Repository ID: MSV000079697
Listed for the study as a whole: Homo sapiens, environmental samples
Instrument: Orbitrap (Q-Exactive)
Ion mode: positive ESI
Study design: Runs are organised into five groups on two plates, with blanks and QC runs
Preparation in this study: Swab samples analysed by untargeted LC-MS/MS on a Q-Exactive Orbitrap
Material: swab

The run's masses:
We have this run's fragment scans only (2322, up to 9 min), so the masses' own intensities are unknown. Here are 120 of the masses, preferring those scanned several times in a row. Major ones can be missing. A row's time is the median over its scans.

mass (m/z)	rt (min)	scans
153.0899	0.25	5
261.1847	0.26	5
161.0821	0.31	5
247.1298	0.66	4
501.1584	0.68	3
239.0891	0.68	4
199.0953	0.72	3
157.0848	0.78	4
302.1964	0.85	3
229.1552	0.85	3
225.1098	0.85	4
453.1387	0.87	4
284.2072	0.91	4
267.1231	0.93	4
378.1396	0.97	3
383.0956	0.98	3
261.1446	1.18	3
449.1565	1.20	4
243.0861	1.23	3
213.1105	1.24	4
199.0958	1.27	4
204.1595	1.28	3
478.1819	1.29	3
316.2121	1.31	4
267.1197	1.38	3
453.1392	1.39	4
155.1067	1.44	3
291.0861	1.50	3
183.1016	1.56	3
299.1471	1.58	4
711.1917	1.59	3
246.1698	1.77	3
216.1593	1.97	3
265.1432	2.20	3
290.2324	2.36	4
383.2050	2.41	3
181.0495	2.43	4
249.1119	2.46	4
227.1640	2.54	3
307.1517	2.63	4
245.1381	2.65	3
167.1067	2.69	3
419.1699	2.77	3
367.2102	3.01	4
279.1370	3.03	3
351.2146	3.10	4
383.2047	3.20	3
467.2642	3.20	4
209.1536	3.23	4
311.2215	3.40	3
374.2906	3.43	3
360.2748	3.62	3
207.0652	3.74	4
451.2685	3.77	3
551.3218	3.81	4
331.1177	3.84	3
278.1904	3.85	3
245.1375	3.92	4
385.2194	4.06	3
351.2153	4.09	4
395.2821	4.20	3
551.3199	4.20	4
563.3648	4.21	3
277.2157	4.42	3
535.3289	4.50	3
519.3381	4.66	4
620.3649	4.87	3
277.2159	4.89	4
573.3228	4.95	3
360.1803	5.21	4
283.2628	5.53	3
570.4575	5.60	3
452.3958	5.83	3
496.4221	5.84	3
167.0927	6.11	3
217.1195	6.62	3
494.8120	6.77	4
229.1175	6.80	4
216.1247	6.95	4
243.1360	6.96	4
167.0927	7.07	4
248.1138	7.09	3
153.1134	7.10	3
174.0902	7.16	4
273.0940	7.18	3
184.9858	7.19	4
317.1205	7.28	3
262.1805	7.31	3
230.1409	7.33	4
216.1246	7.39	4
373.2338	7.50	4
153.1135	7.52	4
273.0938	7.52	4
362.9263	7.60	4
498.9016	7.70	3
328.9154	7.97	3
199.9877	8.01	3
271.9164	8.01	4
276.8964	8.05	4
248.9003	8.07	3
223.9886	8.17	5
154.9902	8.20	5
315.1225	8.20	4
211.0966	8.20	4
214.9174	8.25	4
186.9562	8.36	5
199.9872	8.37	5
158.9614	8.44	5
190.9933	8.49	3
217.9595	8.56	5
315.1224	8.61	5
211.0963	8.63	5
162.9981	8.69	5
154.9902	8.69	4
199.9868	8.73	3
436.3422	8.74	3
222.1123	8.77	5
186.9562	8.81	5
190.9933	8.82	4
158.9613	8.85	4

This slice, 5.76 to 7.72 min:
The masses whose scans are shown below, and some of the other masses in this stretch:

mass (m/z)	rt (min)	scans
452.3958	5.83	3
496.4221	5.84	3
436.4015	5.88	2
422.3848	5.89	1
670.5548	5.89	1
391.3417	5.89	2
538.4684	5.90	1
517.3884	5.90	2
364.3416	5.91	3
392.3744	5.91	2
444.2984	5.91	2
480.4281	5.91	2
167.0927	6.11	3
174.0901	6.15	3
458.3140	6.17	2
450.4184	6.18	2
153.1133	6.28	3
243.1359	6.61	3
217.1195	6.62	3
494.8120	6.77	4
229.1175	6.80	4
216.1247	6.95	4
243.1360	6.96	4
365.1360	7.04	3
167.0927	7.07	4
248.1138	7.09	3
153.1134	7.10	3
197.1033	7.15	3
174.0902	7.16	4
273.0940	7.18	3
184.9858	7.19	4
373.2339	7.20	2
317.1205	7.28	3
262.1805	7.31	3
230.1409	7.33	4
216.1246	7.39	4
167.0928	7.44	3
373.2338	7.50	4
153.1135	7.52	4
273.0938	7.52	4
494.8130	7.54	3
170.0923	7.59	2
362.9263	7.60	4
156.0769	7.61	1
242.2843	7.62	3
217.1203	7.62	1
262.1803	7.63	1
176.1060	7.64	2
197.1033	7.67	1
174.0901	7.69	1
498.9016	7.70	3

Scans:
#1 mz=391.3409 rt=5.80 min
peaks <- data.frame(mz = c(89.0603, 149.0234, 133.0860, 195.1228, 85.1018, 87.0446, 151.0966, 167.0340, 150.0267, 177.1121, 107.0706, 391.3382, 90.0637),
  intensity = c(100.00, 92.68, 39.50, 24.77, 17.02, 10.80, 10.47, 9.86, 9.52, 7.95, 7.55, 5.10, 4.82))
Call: [M+H]+ of C22H46O5; probably 2-[2-[2-(2-tetradecoxyethoxy)ethoxy]ethoxy]ethanol, CCCCCCCCCCCCCCOCCOCCOCCOCCO or a near isomer. Class: Organooxygen compounds.
Annotated peaks: m/z 391.3382 C22H47O5+ precursor | m/z 195.1228 C8H19O5+ | m/z 151.0966 C6H15O4+ | m/z 107.0706 C4H11O3+ | m/z 87.0446 C4H7O2+ | m/z 85.1018 C6H13+

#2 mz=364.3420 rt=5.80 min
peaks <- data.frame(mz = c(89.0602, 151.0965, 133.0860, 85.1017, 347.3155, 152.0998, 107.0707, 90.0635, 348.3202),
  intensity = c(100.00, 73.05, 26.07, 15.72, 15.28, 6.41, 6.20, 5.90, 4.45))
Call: [M+NH4]+ of C20H42O4; a weak lead is 2-[2-(2-tetradecoxyethoxy)ethoxy]ethanol, CCCCCCCCCCCCCCOCCOCCOCCO or something close to it. Class: Organooxygen compounds.
Annotated peaks: m/z 347.3155 C20H43O4+ | m/z 151.0965 C6H15O4+ | m/z 107.0707 C4H11O3+ | m/z 85.1017 C6H13+

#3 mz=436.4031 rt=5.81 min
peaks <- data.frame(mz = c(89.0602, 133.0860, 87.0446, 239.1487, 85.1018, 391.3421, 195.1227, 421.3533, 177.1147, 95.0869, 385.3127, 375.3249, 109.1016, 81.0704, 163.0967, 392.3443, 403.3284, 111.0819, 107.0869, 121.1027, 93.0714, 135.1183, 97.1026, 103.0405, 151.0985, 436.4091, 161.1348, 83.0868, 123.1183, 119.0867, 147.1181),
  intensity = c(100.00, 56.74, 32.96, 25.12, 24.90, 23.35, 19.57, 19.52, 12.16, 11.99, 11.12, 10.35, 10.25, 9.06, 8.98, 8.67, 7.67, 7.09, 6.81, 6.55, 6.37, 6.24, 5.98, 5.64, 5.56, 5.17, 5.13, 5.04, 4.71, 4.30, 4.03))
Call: Small ions: 133.0860 C6H13O3+, 109.1016 C8H13+, 89.0602 C4H9O2+, 87.0446 C4H7O2+, 85.1018 C6H13+, 81.0704 C6H9+. Commonly read as 133.0860 (polyethylene glycol unit), 89.0602 (polyethylene glycol unit), though other structures fit.

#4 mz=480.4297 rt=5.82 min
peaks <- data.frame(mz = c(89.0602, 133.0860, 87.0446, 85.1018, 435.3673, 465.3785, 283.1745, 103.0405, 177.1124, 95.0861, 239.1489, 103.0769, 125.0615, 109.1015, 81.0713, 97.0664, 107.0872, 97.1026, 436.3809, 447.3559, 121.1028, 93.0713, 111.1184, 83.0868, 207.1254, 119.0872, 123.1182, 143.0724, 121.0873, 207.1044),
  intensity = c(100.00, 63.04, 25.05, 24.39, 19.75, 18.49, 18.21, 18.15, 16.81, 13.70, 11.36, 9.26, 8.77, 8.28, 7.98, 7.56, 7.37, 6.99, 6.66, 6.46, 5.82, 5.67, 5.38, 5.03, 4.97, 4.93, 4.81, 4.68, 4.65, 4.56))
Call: Small ions: 133.0860 C6H13O3+, 109.1015 C8H13+, 95.0861 C7H11+, 89.0602 C4H9O2+, 87.0446 C4H7O2+, 85.1018 C6H13+. Commonly read as 133.0860 (polyethylene glycol unit), 89.0602 (polyethylene glycol unit), though other structures fit.

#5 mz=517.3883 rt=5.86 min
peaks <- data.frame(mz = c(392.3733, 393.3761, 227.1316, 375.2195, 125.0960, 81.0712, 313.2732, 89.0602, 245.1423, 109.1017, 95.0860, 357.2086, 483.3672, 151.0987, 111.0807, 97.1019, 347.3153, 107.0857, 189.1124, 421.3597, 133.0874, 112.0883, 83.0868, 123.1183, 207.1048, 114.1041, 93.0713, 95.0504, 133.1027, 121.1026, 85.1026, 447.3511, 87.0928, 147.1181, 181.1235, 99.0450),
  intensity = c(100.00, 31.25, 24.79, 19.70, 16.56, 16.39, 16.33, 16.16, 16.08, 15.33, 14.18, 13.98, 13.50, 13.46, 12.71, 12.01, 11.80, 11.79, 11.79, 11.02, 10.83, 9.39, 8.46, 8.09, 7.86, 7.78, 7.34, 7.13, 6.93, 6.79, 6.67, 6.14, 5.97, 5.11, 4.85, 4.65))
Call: Small ions: 111.0807 C7H11O+, 109.1017 C8H13+, 107.0857 C8H11+, 97.1019 C7H13+, 95.0860 C7H11+, 89.0602 C4H9O2+. Commonly read as 89.0602 (polyethylene glycol unit), though other structures fit.

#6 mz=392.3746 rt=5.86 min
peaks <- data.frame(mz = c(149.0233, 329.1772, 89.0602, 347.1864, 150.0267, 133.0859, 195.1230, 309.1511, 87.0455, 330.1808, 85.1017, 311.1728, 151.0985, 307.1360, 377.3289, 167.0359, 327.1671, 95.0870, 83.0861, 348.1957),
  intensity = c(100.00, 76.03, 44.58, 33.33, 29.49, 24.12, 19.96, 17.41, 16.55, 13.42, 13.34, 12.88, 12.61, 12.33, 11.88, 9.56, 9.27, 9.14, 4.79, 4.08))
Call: Tentative composition C22H50NO4+. A better scan would help confirm this. Much of the strong signal is not assigned to this ion.

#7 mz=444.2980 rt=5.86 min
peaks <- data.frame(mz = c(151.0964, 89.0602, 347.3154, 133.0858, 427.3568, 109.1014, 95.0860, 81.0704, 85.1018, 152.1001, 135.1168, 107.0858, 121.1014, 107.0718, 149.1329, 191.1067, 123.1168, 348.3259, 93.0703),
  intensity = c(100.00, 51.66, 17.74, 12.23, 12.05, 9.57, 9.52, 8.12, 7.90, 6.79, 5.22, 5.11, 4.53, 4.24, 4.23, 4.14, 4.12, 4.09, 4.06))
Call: [M+NH4]+ of C20H42O7S; a weak lead is 2-[2-(2-tetradecoxyethoxy)ethoxy]ethyl hydrogen sulfate, CCCCCCCCCCCCCCOCCOCCOCCOS(=O)(=O)O or something close to it. Class: Organic sulfuric acids and derivatives.
Annotated peaks: m/z 347.3154 C20H43O4+ | m/z 191.1067 C12H15O2+ | m/z 151.0964 C6H15O4+ | m/z 149.1329 C11H17+ | m/z 135.1168 C10H15+ | m/z 133.0858 C6H13O3+ | m/z 123.1168 C9H15+ | m/z 109.1014 C8H13+ | m/z 107.0858 C8H11+ | m/z 95.0860 C7H11+ | m/z 93.0703 C7H9+ | m/z 89.0602 C4H9O2+ | m/z 85.1018 C6H13+ | m/z 81.0704 C6H9+

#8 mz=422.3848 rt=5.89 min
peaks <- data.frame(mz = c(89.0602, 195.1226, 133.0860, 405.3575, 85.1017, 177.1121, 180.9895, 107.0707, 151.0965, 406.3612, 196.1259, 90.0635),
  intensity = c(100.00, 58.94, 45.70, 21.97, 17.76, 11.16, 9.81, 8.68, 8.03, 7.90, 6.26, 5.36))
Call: [M+NH4]+ of C23H48O5; a weak lead is 2-[2-[2-(2-pentadecoxyethoxy)ethoxy]ethoxy]ethanol, CCCCCCCCCCCCCCCOCCOCCOCCOCCO or something close to it. Class: Organooxygen compounds.
Annotated peaks: m/z 405.3575 C23H49O5+ | m/z 195.1226 C8H19O5+ | m/z 151.0965 C6H15O4+ | m/z 107.0707 C4H11O3+ | m/z 85.1017 C6H13+

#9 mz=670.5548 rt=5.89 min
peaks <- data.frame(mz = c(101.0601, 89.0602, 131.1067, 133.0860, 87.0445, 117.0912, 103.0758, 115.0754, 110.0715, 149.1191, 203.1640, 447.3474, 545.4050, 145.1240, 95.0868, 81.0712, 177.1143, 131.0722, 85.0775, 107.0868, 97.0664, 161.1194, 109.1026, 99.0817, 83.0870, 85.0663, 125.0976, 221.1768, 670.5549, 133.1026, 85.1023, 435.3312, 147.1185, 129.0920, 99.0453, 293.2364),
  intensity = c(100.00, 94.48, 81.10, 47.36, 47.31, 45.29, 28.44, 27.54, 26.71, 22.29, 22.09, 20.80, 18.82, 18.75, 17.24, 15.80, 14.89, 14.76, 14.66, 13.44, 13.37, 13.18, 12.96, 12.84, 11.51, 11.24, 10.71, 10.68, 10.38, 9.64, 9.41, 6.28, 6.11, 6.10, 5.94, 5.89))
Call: Small ions: 133.0860 C6H13O3+, 131.1067 C7H15O2+, 117.0912 C6H13O2+, 115.0754 C6H11O2+, 103.0758 C5H11O2+, 101.0601 C5H9O2+, 89.0602 C4H9O2+, 87.0445 C4H7O2+. Commonly read as 133.0860 (polyethylene glycol unit), 89.0602 (polyethylene glycol unit), though other structures fit.

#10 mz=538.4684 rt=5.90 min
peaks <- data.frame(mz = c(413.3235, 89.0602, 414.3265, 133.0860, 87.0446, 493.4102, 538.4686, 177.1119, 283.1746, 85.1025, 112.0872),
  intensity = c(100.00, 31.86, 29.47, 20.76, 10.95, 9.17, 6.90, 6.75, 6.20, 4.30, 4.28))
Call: Tentative composition C29H64NO7+. Much of the strong signal is not assigned to this ion.

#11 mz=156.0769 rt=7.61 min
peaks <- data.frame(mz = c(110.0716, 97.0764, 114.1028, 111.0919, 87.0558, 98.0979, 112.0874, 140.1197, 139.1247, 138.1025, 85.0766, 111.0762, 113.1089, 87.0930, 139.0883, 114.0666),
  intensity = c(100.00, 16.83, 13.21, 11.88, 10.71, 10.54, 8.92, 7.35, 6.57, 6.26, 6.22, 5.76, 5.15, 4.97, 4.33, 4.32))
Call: [M+H]+ of C6H9N3O2; best candidate, uncertain: histidine, NC(Cc1c[nH]cn1)C(=O)O.
Annotated peaks: m/z 114.0666 C4H8N3O+ | m/z 112.0874 C5H10N3+ | m/z 110.0716 C5H8N3+ | m/z 97.0764 C5H9N2+ | m/z 87.0558 C3H7N2O+ | m/z 85.0766 C4H9N2+
Possible structures for C6H9N3O2 [M+H]+ (probability): histidine, NC(Cc1c[nH]cn1)C(=O)O, p=0.54 | none of these, p=0.46

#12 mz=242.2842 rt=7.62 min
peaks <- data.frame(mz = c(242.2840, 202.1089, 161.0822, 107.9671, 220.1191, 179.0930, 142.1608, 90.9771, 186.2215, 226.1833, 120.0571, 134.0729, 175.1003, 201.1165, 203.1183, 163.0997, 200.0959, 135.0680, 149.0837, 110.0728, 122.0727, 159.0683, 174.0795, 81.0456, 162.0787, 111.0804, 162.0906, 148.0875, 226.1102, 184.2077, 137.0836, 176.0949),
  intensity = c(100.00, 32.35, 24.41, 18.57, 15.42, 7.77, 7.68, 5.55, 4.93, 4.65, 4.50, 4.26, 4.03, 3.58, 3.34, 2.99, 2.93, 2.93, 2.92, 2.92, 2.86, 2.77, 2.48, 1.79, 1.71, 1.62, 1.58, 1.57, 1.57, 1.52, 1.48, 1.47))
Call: Tentative composition C16H36N+.

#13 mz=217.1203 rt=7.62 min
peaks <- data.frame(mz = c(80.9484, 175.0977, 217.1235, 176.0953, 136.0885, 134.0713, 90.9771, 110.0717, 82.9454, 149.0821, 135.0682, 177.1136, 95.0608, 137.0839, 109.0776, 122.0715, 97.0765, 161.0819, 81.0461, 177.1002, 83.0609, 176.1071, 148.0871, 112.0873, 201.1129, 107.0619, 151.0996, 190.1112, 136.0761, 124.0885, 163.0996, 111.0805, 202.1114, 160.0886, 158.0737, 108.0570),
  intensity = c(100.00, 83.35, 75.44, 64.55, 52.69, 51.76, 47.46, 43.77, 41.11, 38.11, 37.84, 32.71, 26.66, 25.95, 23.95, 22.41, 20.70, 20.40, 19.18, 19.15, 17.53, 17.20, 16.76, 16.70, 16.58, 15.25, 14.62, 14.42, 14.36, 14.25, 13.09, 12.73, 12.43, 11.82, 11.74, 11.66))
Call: Small ions: 148.0871 C8H10N3+, 134.0713 C7H8N3+, 111.0805 C7H11O+, 97.0765 C5H9N2+, 95.0608 C5H7N2+, 83.0609 C4H7N2+.

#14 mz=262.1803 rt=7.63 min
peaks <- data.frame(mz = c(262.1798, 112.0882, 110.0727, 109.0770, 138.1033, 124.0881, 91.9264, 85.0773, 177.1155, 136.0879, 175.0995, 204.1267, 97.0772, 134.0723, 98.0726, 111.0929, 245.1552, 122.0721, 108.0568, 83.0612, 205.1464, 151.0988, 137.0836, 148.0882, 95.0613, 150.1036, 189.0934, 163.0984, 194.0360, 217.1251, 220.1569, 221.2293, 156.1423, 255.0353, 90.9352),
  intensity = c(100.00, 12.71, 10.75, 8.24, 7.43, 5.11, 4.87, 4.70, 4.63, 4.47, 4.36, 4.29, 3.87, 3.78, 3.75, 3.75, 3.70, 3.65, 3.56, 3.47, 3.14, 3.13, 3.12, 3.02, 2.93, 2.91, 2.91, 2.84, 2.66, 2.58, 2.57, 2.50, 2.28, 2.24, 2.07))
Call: Tentative composition C16H24NO2+.
Annotated peaks: m/z 262.1798 C16H24NO2+ precursor | m/z 205.1464 C13H19NO+• | m/z 177.1155 C11H15NO+• | m/z 175.0995 C11H13NO+• | m/z 163.0984 C10H13NO+• | m/z 151.0988 C9H13NO+• | m/z 150.1036 C10H14O+• | m/z 148.0882 C10H12O+• | m/z 137.0836 C8H11NO+• | m/z 136.0879 C9H12O+• | m/z 134.0723 C9H10O+• | m/z 122.0721 C8H10O+• | m/z 108.0568 C7H8O+•

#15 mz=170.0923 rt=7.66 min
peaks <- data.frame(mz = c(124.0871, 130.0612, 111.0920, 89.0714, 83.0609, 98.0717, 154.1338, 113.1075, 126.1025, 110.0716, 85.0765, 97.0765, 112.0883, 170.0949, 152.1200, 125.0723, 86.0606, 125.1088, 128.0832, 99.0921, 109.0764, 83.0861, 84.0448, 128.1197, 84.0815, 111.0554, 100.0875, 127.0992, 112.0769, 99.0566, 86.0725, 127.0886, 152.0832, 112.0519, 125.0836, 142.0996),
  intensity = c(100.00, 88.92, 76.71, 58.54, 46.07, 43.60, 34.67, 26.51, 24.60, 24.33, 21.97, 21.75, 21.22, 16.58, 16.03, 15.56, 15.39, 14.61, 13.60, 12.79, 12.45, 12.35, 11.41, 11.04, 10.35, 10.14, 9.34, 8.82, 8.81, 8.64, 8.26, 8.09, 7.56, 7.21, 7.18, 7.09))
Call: Likely formula C7H11N3O2 ([M+H]+, ion C7H12N3O2+).
Annotated peaks: m/z 130.0612 C4H8N3O2+ | m/z 126.1025 C6H12N3+ | m/z 124.0871 C6H10N3+ | m/z 111.0920 C6H11N2+ | m/z 111.0554 C5H7N2O+ | m/z 110.0716 C5H8N3+ | m/z 109.0764 C6H9N2+ | m/z 100.0875 C4H10N3+ | m/z 99.0921 C5H11N2+ | m/z 98.0717 C4H8N3+ | m/z 97.0765 C5H9N2+ | m/z 89.0714 C3H9N2O+ | m/z 86.0606 C4H8NO+ | m/z 85.0765 C4H9N2+ | m/z 84.0815 C5H10N+ | m/z 84.0448 C4H6NO+ | m/z 83.0861 C6H11+ | m/z 83.0609 C4H7N2+

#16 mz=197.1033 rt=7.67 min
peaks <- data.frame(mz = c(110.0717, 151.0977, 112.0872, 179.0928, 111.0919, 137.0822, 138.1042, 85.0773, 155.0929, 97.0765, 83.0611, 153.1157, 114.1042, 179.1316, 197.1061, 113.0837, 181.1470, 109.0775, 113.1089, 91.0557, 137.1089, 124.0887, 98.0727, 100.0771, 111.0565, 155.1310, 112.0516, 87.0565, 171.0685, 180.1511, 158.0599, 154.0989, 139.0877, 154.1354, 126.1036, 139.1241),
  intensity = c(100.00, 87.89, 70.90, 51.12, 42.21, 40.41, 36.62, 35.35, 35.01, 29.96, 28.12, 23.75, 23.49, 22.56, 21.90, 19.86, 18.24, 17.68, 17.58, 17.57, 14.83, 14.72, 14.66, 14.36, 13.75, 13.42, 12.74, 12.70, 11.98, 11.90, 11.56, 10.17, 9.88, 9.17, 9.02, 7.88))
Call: Likely formula C8H12N4O2 ([M+H]+, ion C8H13N4O2+).
Annotated peaks: m/z 179.0928 C8H11N4O+ | m/z 155.0929 C6H11N4O+ | m/z 151.0977 C7H11N4+ | m/z 137.0822 C6H9N4+ | m/z 126.1036 C6H12N3+ | m/z 112.0872 C5H10N3+ | m/z 111.0919 C6H11N2+ | m/z 110.0717 C5H8N3+ | m/z 97.0765 C5H9N2+ | m/z 83.0611 C4H7N2+
Possible structures for C8H12N4O2 [M+H]+ (probability): 2-acetamido-3-(1H-imidazol-5-yl)propanamide, CC(=O)NC(Cc1cnc[nH]1)C(N)=O, p=0.09 | N-acetyl-2-amino-3-(1H-imidazol-5-yl)propanamide, CC(=O)NC(=O)C(N)Cc1cnc[nH]1, p=0.06 | CC(=N)NC(Cc1cnc[nH]1)C(=O)O (in silico), p=0.03 | none of these, p=0.82

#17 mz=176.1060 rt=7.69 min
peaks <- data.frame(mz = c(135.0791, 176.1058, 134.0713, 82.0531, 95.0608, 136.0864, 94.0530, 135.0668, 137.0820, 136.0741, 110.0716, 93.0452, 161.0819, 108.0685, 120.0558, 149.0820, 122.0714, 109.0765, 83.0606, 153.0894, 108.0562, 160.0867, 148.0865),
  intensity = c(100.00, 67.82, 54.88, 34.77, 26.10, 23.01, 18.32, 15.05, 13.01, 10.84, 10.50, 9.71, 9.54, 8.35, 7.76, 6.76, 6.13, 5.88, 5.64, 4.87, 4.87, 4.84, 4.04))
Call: Tentative composition C11H14NO+. A better scan would help confirm this.

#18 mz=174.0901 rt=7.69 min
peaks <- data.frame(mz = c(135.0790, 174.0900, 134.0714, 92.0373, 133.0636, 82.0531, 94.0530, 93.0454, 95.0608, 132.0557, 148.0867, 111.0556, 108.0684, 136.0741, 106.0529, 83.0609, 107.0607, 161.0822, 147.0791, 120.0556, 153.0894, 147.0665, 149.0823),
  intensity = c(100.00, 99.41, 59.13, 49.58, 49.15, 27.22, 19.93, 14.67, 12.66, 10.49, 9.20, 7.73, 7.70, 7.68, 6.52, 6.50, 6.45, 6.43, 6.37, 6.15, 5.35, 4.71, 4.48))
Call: Small ions: 134.0714 C7H8N3+, 132.0557 C7H6N3+, 120.0556 C6H6N3+, 107.0607 C6H7N2+.

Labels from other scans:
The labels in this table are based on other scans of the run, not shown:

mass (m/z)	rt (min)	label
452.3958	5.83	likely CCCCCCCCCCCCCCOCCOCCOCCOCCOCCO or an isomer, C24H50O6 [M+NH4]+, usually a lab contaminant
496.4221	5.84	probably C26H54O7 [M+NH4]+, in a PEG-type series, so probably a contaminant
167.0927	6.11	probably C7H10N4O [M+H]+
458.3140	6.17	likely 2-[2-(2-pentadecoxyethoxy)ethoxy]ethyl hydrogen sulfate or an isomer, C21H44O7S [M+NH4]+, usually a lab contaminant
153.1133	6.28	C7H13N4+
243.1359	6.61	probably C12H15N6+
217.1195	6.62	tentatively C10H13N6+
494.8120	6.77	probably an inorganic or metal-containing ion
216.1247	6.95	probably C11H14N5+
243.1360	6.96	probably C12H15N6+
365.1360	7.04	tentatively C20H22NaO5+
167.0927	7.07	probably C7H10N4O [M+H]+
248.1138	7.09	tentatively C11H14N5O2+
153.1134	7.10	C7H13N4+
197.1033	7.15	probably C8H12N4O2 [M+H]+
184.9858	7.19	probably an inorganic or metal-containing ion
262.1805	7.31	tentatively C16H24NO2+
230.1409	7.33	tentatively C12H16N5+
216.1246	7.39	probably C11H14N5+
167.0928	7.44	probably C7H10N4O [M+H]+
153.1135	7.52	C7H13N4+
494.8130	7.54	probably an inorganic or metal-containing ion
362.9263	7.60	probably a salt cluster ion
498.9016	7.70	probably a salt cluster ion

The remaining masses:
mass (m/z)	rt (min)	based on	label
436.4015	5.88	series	probably a PEG-type polymer or detergent, one of a series 44.026 Da apart in neutral mass
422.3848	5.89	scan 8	tentatively 2-[2-[2-(2-pentadecoxyethoxy)ethoxy]ethoxy]ethanol or an isomer, C23H48O5 [M+NH4]+, usually a lab contaminant
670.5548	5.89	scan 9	unknown
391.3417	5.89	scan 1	likely 2-[2-[2-(2-tetradecoxyethoxy)ethoxy]ethoxy]ethanol or an isomer, C22H46O5 [M+H]+, usually a lab contaminant
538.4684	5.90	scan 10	tentatively C29H64NO7+ (the spectrum may be mixed)
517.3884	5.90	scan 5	unknown
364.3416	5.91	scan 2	tentatively 2-[2-(2-tetradecoxyethoxy)ethoxy]ethanol or an isomer, C20H42O4 [M+NH4]+, usually a lab contaminant
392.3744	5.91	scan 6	tentatively C22H50NO4+ (the spectrum may be mixed), in a PEG-type series, so probably a contaminant
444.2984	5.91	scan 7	tentatively 2-[2-(2-tetradecoxyethoxy)ethoxy]ethyl hydrogen sulfate or an isomer, C20H42O7S [M+NH4]+, usually a lab contaminant
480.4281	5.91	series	probably a PEG-type polymer or detergent, one of a series 44.026 Da apart in neutral mass
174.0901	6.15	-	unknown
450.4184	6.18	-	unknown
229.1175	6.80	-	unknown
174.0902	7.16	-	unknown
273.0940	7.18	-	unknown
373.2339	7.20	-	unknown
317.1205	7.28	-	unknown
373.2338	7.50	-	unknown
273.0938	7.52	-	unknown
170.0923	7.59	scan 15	probably C7H11N3O2 [M+H]+
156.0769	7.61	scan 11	tentatively histidine, C6H9N3O2 [M+H]+
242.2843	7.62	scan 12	tentatively C16H36N+
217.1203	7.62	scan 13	unknown
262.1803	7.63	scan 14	tentatively C16H24NO2+
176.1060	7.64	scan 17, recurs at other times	tentatively C11H14NO+ (perhaps background, or a peak's tail)
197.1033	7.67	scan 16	probably C8H12N4O2 [M+H]+
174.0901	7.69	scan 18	unknown